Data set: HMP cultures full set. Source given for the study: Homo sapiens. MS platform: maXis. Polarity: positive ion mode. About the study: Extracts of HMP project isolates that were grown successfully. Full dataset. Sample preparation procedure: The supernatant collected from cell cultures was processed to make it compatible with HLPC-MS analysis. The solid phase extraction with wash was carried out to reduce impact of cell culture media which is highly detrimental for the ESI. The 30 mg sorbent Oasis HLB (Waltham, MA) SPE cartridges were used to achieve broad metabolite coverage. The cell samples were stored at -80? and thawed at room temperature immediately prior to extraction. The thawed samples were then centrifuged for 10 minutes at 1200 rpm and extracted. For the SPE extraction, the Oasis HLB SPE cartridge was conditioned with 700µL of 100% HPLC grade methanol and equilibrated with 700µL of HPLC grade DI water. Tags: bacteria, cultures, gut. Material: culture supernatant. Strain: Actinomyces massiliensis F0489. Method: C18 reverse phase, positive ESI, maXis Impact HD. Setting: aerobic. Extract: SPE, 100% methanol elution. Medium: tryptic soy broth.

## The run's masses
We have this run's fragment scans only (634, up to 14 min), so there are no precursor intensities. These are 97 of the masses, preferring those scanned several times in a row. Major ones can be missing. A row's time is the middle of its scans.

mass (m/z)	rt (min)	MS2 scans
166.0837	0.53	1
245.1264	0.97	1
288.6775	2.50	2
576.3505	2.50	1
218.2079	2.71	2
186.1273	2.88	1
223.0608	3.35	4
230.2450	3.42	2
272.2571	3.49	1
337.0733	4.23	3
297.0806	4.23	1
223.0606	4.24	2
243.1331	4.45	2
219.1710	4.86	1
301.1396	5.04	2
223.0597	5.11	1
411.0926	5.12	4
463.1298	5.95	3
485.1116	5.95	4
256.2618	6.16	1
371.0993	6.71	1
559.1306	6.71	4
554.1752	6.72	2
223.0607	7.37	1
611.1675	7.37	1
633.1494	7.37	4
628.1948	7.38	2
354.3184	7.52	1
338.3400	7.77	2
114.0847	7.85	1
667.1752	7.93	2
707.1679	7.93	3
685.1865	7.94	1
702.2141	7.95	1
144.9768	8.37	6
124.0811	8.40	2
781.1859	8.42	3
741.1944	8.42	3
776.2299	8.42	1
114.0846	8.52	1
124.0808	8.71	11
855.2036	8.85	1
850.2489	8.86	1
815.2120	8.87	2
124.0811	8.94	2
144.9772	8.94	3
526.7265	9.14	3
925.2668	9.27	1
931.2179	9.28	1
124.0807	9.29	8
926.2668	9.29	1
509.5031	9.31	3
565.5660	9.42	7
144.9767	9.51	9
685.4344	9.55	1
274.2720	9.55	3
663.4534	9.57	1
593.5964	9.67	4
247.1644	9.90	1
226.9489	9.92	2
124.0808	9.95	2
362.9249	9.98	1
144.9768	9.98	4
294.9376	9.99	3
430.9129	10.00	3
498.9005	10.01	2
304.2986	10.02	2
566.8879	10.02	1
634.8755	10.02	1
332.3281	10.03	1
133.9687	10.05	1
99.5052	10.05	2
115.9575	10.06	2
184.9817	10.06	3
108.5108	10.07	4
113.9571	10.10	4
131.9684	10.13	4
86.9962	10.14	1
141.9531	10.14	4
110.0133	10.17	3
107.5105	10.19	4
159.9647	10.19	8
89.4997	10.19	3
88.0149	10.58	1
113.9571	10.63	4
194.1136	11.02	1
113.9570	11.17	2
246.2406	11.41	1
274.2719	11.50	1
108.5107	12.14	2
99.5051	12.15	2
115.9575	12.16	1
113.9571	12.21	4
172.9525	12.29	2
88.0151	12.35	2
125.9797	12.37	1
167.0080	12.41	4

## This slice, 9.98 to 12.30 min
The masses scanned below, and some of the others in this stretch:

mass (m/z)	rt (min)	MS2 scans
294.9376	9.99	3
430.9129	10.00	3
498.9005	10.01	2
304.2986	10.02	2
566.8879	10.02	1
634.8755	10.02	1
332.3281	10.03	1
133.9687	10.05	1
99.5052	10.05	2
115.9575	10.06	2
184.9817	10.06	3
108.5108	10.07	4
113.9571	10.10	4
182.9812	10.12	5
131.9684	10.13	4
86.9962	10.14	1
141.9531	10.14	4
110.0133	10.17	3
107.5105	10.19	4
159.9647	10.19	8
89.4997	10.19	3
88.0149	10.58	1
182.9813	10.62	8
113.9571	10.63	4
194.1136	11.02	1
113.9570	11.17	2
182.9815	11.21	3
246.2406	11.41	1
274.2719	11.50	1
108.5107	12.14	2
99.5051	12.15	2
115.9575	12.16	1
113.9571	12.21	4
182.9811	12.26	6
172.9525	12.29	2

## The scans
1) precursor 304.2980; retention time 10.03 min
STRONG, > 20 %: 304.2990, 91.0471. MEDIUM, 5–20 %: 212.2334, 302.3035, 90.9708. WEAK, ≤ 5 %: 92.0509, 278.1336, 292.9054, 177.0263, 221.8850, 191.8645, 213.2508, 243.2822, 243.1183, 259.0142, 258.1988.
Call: Ion formula C21H38N+; adduct and structure open. A better scan would help confirm this.

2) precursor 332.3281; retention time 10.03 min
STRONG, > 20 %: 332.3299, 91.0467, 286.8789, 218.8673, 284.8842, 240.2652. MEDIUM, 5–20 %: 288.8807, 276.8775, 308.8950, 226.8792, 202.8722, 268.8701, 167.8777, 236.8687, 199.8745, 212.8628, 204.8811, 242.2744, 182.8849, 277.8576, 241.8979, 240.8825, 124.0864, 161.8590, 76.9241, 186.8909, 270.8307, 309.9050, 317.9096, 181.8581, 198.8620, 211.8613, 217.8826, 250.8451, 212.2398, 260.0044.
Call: Ion formula probably C23H42N+. A better scan would help confirm this. Some main peaks are unassigned, so the spectrum may be mixed.

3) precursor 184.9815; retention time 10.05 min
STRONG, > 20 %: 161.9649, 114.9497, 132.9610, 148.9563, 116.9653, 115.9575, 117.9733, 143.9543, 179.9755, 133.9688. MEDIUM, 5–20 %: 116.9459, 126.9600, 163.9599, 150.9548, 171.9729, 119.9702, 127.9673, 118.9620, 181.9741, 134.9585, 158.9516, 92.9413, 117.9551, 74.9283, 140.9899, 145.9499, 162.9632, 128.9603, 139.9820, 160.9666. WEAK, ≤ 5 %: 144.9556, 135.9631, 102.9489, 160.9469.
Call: Likely inorganic or metal-containing ion. (p = 0.80)

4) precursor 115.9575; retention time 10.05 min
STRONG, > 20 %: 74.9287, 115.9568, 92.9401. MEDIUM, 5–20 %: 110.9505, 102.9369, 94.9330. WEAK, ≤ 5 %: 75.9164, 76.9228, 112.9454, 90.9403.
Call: Likely inorganic or metal-containing ion. (p = 0.80)

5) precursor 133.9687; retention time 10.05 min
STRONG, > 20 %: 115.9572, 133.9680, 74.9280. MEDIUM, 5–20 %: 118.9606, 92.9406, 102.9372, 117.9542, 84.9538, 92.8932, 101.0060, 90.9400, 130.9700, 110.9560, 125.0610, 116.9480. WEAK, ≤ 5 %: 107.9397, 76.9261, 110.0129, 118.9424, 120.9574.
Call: Likely inorganic or metal-containing ion. (p = 0.80)

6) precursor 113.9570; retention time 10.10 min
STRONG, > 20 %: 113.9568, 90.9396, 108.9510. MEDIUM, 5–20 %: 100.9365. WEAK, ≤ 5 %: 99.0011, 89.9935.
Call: Likely inorganic or metal-containing ion. (p = 0.80)

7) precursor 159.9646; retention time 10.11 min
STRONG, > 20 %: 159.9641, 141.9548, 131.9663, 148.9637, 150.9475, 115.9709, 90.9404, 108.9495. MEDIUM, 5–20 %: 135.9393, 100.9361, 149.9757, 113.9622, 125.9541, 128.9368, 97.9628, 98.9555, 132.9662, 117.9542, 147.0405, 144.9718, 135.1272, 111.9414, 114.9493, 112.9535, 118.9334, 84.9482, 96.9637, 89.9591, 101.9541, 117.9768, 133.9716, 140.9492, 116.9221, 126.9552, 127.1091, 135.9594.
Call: Likely inorganic or metal-containing ion. A better scan would help confirm this. (p = 0.78)

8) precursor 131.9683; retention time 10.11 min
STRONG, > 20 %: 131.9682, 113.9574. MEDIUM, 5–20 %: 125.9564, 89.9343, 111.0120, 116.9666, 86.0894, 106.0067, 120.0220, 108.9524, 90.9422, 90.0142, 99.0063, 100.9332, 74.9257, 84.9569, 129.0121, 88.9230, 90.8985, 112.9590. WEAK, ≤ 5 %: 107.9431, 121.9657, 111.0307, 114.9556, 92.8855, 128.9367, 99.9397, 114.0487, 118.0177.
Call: Likely inorganic or metal-containing ion. A better scan would help confirm this. (p = 0.78)

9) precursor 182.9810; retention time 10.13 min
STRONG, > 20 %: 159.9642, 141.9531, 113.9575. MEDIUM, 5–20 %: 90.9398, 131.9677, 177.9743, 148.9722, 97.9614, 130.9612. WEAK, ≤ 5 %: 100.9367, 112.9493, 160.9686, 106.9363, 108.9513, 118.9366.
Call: Likely inorganic or metal-containing ion. (p = 0.80)

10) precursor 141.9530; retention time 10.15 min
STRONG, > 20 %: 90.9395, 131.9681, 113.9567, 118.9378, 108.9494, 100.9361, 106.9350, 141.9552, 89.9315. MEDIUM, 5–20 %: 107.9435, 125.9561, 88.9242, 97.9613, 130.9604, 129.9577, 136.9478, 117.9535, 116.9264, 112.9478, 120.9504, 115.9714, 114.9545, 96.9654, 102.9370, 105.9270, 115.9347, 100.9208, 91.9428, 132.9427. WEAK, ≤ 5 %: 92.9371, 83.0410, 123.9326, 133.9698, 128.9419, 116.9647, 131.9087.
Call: Likely inorganic or metal-containing ion. (p = 0.80)

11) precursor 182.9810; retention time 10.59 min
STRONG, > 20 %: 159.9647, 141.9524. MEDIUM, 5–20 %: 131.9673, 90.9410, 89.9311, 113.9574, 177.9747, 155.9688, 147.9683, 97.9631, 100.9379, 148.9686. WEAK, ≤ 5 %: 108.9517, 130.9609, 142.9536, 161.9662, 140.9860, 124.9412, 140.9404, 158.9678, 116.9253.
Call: Likely inorganic or metal-containing ion. (p = 0.80)

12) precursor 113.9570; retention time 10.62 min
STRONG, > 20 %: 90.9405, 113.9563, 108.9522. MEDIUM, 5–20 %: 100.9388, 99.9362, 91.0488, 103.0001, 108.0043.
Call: Likely inorganic or metal-containing ion. (p = 0.80)

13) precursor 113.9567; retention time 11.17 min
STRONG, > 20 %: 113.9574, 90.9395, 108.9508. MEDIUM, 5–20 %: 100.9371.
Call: Likely inorganic or metal-containing ion. (p = 0.80)

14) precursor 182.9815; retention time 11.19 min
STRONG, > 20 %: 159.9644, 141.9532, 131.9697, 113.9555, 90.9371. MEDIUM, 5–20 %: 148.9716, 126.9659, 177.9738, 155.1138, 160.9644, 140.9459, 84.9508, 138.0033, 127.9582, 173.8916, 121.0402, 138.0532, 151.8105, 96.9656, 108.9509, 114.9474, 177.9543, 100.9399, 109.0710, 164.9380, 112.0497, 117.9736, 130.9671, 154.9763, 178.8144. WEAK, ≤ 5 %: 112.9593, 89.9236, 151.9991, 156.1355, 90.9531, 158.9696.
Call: Likely inorganic or metal-containing ion. A better scan would help confirm this. (p = 0.78)

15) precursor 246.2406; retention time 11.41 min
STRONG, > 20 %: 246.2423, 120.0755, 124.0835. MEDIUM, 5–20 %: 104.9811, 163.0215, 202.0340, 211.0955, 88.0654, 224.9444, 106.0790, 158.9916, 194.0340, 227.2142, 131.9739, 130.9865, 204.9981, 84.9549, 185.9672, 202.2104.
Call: Ion formula probably C14H32NO2+. A better scan would help confirm this.

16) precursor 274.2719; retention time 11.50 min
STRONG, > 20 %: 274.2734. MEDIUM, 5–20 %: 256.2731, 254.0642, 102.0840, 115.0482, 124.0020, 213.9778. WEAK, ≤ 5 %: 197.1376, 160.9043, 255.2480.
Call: Ion formula probably C16H36NO2+. A better scan would help confirm this.

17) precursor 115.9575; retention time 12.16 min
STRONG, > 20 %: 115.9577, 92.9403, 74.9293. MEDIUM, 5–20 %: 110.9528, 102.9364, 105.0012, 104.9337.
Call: Likely inorganic or metal-containing ion. (p = 0.80)

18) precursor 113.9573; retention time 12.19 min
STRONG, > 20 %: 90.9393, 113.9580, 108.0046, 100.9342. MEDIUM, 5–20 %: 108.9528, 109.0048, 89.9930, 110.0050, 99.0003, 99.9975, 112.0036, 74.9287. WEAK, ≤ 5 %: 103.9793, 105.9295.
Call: Likely inorganic or metal-containing ion. (p = 0.80)

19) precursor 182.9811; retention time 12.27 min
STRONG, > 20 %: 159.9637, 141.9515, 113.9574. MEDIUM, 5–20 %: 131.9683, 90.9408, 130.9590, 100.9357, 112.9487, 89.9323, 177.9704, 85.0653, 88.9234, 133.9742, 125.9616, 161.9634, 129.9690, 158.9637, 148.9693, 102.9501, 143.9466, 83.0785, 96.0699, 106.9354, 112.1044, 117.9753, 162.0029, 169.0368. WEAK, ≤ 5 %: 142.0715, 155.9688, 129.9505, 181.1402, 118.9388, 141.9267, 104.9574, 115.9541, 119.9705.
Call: Likely inorganic or metal-containing ion. (p = 0.80)

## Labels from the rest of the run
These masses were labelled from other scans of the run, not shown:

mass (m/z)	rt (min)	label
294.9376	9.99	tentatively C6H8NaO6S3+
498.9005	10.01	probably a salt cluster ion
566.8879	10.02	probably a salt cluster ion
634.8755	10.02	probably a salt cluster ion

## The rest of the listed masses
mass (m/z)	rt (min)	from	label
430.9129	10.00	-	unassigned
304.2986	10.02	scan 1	probably C21H38N+
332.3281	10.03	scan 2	tentatively C23H42N+ (the spectrum may be mixed)
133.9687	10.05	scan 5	probably an inorganic or metal-containing ion
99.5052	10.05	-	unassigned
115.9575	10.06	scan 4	probably an inorganic or metal-containing ion
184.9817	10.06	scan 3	probably an inorganic or metal-containing ion
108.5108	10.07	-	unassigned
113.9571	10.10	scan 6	probably an inorganic or metal-containing ion
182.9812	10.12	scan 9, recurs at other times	probably an inorganic or metal-containing ion (perhaps background, or a peak's tail)
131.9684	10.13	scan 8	probably an inorganic or metal-containing ion
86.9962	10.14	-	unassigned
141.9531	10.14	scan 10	probably an inorganic or metal-containing ion
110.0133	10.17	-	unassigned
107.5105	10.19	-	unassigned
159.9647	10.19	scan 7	probably an inorganic or metal-containing ion
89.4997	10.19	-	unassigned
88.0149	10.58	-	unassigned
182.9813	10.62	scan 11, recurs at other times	probably an inorganic or metal-containing ion (perhaps background, or a peak's tail)
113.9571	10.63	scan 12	probably an inorganic or metal-containing ion
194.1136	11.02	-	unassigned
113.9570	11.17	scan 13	probably an inorganic or metal-containing ion
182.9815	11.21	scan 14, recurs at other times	probably an inorganic or metal-containing ion (perhaps background, or a peak's tail)
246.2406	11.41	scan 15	tentatively C14H32NO2+
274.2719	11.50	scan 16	tentatively C16H36NO2+
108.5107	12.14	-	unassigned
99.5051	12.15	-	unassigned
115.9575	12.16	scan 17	probably an inorganic or metal-containing ion
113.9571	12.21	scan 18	probably an inorganic or metal-containing ion
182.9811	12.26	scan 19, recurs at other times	probably an inorganic or metal-containing ion (perhaps background, or a peak's tail)
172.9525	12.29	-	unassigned